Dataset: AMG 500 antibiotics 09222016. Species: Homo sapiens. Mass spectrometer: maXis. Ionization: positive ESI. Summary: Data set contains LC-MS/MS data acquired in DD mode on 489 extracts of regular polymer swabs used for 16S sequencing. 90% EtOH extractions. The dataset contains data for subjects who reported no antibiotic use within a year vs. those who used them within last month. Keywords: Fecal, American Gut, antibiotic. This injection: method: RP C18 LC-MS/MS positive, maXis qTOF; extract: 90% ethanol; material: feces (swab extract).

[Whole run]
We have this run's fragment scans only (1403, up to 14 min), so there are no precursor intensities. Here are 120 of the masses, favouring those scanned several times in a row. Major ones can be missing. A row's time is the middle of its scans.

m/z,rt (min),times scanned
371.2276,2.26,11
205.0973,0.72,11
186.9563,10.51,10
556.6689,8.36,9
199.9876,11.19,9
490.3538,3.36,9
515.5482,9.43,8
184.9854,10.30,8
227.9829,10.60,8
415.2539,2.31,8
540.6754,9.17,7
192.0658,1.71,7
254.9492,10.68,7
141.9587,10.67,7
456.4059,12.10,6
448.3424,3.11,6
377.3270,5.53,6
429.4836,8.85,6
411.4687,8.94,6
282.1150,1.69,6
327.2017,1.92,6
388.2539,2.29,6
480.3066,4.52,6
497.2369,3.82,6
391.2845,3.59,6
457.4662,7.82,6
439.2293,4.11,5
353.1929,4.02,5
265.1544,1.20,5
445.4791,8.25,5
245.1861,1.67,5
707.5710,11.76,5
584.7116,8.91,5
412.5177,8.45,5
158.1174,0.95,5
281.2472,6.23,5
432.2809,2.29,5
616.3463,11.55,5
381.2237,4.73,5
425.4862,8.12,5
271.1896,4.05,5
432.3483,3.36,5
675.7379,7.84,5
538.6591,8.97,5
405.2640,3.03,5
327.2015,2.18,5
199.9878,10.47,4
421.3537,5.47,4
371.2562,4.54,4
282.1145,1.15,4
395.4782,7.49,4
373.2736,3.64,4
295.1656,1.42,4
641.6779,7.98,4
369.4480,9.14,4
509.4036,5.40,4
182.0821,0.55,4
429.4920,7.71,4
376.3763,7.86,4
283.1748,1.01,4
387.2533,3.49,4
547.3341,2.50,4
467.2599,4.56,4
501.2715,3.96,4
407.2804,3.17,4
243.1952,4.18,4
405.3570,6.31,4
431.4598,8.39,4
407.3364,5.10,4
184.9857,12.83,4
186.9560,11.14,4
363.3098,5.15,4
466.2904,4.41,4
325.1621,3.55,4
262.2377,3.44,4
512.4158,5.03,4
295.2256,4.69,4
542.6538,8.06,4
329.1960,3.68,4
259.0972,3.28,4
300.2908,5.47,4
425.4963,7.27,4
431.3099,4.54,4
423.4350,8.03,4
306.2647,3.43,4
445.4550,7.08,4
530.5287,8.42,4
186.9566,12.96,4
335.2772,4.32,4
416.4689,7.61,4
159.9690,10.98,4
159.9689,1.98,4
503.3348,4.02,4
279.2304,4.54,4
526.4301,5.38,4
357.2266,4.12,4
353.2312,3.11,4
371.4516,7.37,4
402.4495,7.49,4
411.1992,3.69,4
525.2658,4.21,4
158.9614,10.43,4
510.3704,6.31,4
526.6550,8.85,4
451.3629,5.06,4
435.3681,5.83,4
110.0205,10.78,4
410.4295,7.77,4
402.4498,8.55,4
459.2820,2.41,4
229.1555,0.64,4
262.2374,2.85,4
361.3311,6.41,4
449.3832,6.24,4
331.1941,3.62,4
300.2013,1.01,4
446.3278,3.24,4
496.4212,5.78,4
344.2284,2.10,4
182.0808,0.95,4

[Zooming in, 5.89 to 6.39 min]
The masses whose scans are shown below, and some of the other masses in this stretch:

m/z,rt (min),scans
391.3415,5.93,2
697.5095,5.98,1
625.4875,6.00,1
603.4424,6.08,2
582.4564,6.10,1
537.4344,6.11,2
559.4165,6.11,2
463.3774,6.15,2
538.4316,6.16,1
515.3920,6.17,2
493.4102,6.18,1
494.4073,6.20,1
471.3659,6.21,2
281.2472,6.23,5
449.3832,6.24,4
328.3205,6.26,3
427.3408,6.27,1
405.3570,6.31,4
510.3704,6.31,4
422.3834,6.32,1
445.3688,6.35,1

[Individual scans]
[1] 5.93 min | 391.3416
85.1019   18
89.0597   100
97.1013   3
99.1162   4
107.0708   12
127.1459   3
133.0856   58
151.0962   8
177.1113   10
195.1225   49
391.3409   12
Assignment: Likely 2-[2-[2-(2-tetradecoxyethoxy)ethoxy]ethoxy]ethanol, CCCCCCCCCCCCCCOCCOCCOCCOCCO or a close isomer (C22H46O5, [M+H]+). Estimated probability 0.70. Class: Organooxygen compounds.
Assigned peaks: 85.1019: C6H13+; 99.1162: C7H15+; 107.0708: C4H11O3+; 151.0962: C6H15O4+; 195.1225: C8H19O5+; 391.3409: C22H47O5+ precursor

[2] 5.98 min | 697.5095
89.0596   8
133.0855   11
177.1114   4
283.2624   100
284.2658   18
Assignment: Tentatively CCCCCCCCCCCCCCCC(=O)OCCOCCOCCOCCOCCOCCOCCOCCOCCOCCO or a related isomer (C36H72O12, [M+H]+). Estimated probability 0.64.
Assigned peaks: 89.0596: C4H9O2+; 133.0855: C6H13O3+; 177.1114: C8H17O4+; 283.2624: C18H35O2+

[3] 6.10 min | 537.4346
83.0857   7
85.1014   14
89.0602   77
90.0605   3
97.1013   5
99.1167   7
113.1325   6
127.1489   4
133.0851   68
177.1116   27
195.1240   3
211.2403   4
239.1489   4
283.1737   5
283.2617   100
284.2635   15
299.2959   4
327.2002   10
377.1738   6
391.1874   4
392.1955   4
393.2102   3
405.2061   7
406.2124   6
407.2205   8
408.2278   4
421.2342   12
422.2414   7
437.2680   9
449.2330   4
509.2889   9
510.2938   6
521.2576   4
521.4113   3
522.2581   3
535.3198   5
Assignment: Ion C29H61O8+, likely [M+H]+ of C29H60O8; structure open. This scan alone may not settle the call. Estimated probability 0.90.
Candidates for C29H60O8 [M+H]+, with the chance of each: CCCCCCCCCCCCCCCOCCOCCOCCOCCOCCOCCOCCO 30%; CC(C)CCCC(C)CCCC(C)CCOCCOCCOCCOCCOCCOCCOCCO 3%; none of these 67%
Assigned peaks: 83.0857: C6H11+; 85.1014: C6H13+; 97.1013: C7H13+; 99.1167: C7H15+; 113.1325: C8H17+; 127.1489: C9H19+; 283.1737: C12H27O7+; 283.2617: C18H35O2+; 327.2002: C14H31O8+

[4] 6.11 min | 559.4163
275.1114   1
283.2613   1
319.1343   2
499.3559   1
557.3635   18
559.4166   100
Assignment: Appears at about the same time as scan 3, and the two masses fit one molecule, C29H60O8, as [M+H]+ there and [M+Na]+ here. The ion is then C29H60NaO8+.

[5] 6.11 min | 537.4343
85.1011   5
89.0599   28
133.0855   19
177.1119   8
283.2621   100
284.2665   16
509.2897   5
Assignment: Ion C29H61O8+, likely [M+H]+ of C29H60O8; structure open. This scan alone may not settle the call. Estimated probability 0.89.
Candidates for C29H60O8 [M+H]+, with the chance of each: CCCCCCCCCCCCCCCOCCOCCOCCOCCOCCOCCOCCO 30%; CC(C)CCCC(C)CCCC(C)CCOCCOCCOCCOCCOCCOCCOCCO 3%; none of these 67%
Assigned peaks: 85.1011: C6H13+; 283.2621: C18H35O2+

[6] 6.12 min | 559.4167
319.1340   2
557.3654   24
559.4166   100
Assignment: Comes out with scan 3, and together they fit one molecule, C29H60O8, as [M+H]+ there and [M+Na]+ here. The ion is then C29H60NaO8+.

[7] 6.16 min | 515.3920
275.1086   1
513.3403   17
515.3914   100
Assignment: Ion formula C27H56NaO7+; adduct and structure open. Another ion of the same compound would help confirm this.

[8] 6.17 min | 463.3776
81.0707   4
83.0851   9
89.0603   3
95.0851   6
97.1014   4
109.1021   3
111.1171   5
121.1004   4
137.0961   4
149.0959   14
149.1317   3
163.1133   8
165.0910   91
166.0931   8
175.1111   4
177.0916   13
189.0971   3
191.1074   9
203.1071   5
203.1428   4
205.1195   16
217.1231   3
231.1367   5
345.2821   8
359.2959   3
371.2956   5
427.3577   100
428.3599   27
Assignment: Tentatively Cc1c(C)c2c(c(C)c1O)CCC(C)(CCCC(C)CCCC(C)(O)CCCC(C)(C)O)O2 or a related isomer (C29H50O4, [M+H]+). Estimated probability 0.51.
Candidates for C29H50O4 [M+H]+, with the chance of each: Cc1c(C)c2c(c(C)c1O)CCC(C)(CCCC(C)CCCC(C)(O)CCCC(C)(C)O)O2 37%; CC1=C(C)C(=O)C(CCC(C)(O)CCCC(C)CCCC(C)CCCC(C)(C)O)=C(C)C1=O 10%; Cc1c(C)c2c(c(C)c1O)CCC(C)(CCCC(C)CC(O)CC(C)CCCC(C)(C)O)O2 9%; Cc1c(C)c2c(c(C)c1O)CC(O)C(C)(CCCC(C)CCCC(C)CCCC(C)CO)O2 (in silico) 4%; none of these 40%
Assigned peaks: 81.0707: C6H9+; 83.0851: C6H11+; 95.0851: C7H11+; 97.1014: C7H13+; 111.1171: C8H15+; 137.0961: C9H13O+; 149.0959: C10H13O+; 165.0910: C10H13O2+; 177.0916: C11H13O2+; 191.1074: C12H15O2+; 203.1071: C13H15O2+; 231.1367: C15H19O2+; 427.3577: C29H47O2+ loss of 2 H2O

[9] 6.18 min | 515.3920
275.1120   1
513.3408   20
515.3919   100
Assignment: Ion formula C27H56NaO7+; adduct and structure open. Another ion of the same compound would help confirm this.

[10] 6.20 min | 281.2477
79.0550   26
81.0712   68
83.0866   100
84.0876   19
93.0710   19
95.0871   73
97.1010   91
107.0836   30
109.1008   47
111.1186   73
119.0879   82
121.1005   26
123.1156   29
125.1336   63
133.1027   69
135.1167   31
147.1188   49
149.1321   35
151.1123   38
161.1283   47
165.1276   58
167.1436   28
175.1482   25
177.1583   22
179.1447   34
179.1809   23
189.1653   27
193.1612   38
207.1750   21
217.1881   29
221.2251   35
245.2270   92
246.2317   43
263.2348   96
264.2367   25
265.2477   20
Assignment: Ion C18H33O2+, likely [M+H]+ of C18H32O2; structure open.

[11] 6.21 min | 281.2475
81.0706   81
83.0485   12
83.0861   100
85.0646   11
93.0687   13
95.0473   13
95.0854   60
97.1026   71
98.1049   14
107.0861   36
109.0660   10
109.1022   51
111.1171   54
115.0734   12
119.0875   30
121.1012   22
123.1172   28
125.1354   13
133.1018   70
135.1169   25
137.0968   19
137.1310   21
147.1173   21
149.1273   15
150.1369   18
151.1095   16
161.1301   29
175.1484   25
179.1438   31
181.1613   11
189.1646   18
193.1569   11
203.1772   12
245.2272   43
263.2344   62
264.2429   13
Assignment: Ion formula C18H33O2+; adduct and structure open. Estimated probability 1.00. Class: Fatty Acyls.
Assigned peaks: 81.0706: C6H9+; 83.0485: C5H7O+; 83.0861: C6H11+; 85.0646: C5H9O+; 93.0687: C7H9+; 95.0854: C7H11+; 107.0861: C8H11+; 109.0660: C7H9O+; 109.1022: C8H13+; 111.1171: C8H15+; 121.1012: C9H13+; 123.1172: C9H15+; 133.1018: C10H13+; 135.1169: C10H15+; 137.0968: C9H13O+; 147.1173: C11H15+; 179.1438: C12H19O+; 245.2272: C18H29+ loss of 2 H2O

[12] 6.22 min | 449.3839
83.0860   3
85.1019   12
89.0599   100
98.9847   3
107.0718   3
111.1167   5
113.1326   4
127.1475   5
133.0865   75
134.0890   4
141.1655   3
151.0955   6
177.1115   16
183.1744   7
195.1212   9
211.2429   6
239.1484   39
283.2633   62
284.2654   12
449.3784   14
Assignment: Tentatively CCCCCCCCCCCCCCCOCCOCCOCCOCCOCCO or a related isomer (C25H52O6, [M+H]+). Estimated probability 0.52.
Candidates for C25H52O6 [M+H]+, with the chance of each: CCCCCCCCCCCCCCCOCCOCCOCCOCCOCCO 40%; none of these 60%
Assigned peaks: 85.1019: C6H13+; 111.1167: C8H15+; 127.1475: C9H19+; 151.0955: C6H15O4+; 183.1744: C12H23O+; 195.1212: C8H19O5+; 211.2429: C15H31+; 239.1484: C10H23O6+; 449.3784: C25H53O6+ precursor

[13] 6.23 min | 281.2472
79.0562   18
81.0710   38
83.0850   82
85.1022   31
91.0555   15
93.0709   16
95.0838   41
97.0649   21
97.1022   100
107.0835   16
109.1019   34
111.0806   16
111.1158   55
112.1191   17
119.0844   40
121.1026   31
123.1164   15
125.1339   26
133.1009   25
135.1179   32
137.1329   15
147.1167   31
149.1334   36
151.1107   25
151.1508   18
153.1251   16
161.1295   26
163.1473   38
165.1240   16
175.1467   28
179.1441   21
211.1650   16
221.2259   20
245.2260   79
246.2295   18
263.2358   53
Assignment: Ion C18H33O2+, likely [M+H]+ of C18H32O2; structure open. Estimated probability 0.81.
Assigned peaks: 81.0710: C6H9+; 83.0850: C6H11+; 85.1022: C6H13+; 93.0709: C7H9+; 97.0649: C6H9O+; 97.1022: C7H13+; 109.1019: C8H13+; 111.0806: C7H11O+; 111.1158: C8H15+; 119.0844: C9H11+; 123.1164: C9H15+; 133.1009: C10H13+; 135.1179: C10H15+; 137.1329: C10H17+; 147.1167: C11H15+; 149.1334: C11H17+; 151.1107: C10H15O+; 163.1473: C12H19+; 179.1441: C12H19O+; 221.2259: C16H29+ loss of C2H4O2; 245.2260: C18H29+ loss of 2 H2O; 263.2358: C18H31O+ loss of H2O

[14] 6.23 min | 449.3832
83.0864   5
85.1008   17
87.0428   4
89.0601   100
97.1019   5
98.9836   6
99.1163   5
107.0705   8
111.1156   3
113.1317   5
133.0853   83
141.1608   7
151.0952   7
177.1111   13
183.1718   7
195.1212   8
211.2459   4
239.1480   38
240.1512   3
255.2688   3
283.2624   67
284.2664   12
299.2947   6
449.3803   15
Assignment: Tentatively CCCCCCCCCCCCCCCOCCOCCOCCOCCOCCO or a related isomer (C25H52O6, [M+H]+). Estimated probability 0.52.
Candidates for C25H52O6 [M+H]+, with the chance of each: CCCCCCCCCCCCCCCOCCOCCOCCOCCOCCO 40%; none of these 60%
Assigned peaks: 83.0864: C6H11+; 85.1008: C6H13+; 97.1019: C7H13+; 99.1163: C7H15+; 107.0705: C4H11O3+; 113.1317: C8H17+; 151.0952: C6H15O4+; 195.1212: C8H19O5+; 239.1480: C10H23O6+; 299.2947: C19H39O2+; 449.3803: C25H53O6+ precursor

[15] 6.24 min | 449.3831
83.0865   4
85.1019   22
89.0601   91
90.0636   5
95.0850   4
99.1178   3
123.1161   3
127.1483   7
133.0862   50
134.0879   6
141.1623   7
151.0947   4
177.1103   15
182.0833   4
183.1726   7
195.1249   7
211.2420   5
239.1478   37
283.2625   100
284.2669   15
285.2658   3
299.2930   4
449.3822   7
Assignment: Ion formula C25H53O6+; adduct and structure open. Estimated probability 0.93. Class: Organooxygen compounds.
Assigned peaks: 83.0865: C6H11+; 85.1019: C6H13+; 127.1483: C9H19+; 211.2420: C15H31+; 239.1478: C10H23O6+; 449.3822: C25H53O6+ precursor

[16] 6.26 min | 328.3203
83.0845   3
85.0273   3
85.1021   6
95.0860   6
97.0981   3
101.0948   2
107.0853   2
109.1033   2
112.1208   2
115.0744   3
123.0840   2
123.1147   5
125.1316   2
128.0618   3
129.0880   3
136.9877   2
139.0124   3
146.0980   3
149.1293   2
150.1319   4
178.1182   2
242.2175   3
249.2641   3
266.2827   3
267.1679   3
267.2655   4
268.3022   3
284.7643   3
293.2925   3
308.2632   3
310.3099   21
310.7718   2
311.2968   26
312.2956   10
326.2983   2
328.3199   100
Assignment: Tentatively NAE 18:0, CCCCCCCCCCCCCCCCCC(=O)NCCO or a related isomer (C20H41NO2, [M+H]+). Estimated probability 0.58.
Assigned peaks: 83.0845: C6H11+; 85.0273: C4H5O2+; 85.1021: C6H13+; 95.0860: C7H11+; 101.0948: C6H13O+; 107.0853: C8H11+; 115.0744: C6H11O2+; 125.1316: C9H17+; 266.2827: C18H36N+ loss of C2H6O2; 310.3099: C20H40NO+ loss of H2O; 311.2968: C20H39O2+ loss of NH3; 328.3199: C20H42NO2+ precursor

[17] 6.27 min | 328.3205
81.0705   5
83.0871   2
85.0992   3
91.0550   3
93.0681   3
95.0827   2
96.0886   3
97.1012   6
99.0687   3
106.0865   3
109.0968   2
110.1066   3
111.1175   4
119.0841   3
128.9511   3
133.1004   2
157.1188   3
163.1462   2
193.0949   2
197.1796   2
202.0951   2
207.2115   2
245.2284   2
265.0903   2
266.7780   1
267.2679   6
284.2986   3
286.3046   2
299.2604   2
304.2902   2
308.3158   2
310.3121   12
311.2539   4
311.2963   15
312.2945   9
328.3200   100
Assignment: Tentatively NAE 18:0, CCCCCCCCCCCCCCCCCC(=O)NCCO or a related isomer (C20H41NO2, [M+H]+).

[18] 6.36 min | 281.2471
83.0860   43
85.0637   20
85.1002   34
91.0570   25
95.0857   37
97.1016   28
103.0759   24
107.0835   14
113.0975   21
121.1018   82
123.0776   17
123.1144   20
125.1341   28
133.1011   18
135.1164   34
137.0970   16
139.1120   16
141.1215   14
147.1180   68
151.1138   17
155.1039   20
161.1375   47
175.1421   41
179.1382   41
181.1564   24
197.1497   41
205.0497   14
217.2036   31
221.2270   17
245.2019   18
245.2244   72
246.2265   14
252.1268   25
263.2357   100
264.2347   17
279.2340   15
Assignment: Ion formula C18H33O2+; adduct and structure open. Estimated probability 1.00.
Assigned peaks: 83.0860: C6H11+; 85.0637: C5H9O+; 85.1002: C6H13+; 95.0857: C7H11+; 97.1016: C7H13+; 103.0759: C5H11O2+; 121.1018: C9H13+; 133.1011: C10H13+; 135.1164: C10H15+; 137.0970: C9H13O+; 139.1120: C9H15O+; 147.1180: C11H15+; 221.2270: C16H29+ loss of C2H4O2; 245.2244: C18H29+ loss of 2 H2O; 263.2357: C18H31O+ loss of H2O

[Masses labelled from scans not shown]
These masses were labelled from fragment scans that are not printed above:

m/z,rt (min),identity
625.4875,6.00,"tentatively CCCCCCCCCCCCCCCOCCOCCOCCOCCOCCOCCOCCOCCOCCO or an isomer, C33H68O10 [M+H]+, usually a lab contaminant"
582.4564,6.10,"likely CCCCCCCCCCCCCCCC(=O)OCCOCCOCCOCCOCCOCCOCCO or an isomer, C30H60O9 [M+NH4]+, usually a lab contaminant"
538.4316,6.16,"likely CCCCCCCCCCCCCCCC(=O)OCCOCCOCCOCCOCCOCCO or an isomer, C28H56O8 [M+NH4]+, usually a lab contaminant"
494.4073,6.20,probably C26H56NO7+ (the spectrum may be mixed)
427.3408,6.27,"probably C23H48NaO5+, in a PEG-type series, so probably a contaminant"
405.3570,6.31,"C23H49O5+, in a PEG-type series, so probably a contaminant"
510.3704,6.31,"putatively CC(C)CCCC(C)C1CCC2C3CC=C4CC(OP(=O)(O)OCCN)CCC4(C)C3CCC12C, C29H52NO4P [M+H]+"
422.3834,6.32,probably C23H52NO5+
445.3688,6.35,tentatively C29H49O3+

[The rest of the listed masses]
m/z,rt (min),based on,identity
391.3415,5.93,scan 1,"likely 2-[2-[2-(2-tetradecoxyethoxy)ethoxy]ethoxy]ethanol or an isomer, C22H46O5 [M+H]+, usually a lab contaminant"
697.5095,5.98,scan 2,"tentatively CCCCCCCCCCCCCCCC(=O)OCCOCCOCCOCCOCCOCCOCCOCCOCCOCCO or an isomer, C36H72O12 [M+H]+, usually a lab contaminant"
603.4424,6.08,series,"probably a PEG-type polymer or detergent, one of a series with steps of C2H4O"
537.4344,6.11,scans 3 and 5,"probably C29H60O8 [M+H]+, in a PEG-type series, so probably a contaminant"
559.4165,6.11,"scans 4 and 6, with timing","probably [M+Na]+ of the molecule that gives 537.4344 (C29H60O8), in a PEG-type series, so probably a contaminant"
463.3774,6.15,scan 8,"tentatively Cc1c(C)c2c(c(C)c1O)CCC(C)(CCCC(C)CCCC(C)(O)CCCC(C)(C)O)O2 or an isomer, C29H50O4 [M+H]+"
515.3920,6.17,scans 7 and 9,"probably C27H56NaO7+, in a PEG-type series, so probably a contaminant"
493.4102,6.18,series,"probably a PEG-type polymer or detergent, one of a series with steps of C2H4O"
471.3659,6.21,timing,"probably [M+Na]+ of the molecule that gives 449.3832 (tentatively CCCCCCCCCCCCCCCOCCOCCOCCOCCOCCO or an isomer), usually a lab contaminant"
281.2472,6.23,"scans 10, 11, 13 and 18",probably C18H32O2 [M+H]+
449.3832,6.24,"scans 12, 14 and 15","tentatively CCCCCCCCCCCCCCCOCCOCCOCCOCCOCCO or an isomer, C25H52O6 [M+H]+, usually a lab contaminant"
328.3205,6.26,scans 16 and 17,"tentatively NAE 18:0 or an isomer, C20H41NO2 [M+H]+"

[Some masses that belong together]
- At 6.11 min, 2 masses probably come from one molecule, C29H60O8, in a PEG-type series, so probably a contaminant: 537.4344 [M+H]+ and 559.4165 [M+Na]+.
- At 6.24 min, 2 masses probably come from one molecule, tentatively CCCCCCCCCCCCCCCOCCOCCOCCOCCOCCO or an isomer (C25H52O6), usually a lab contaminant: 449.3832 [M+H]+ and 471.3659 [M+Na]+.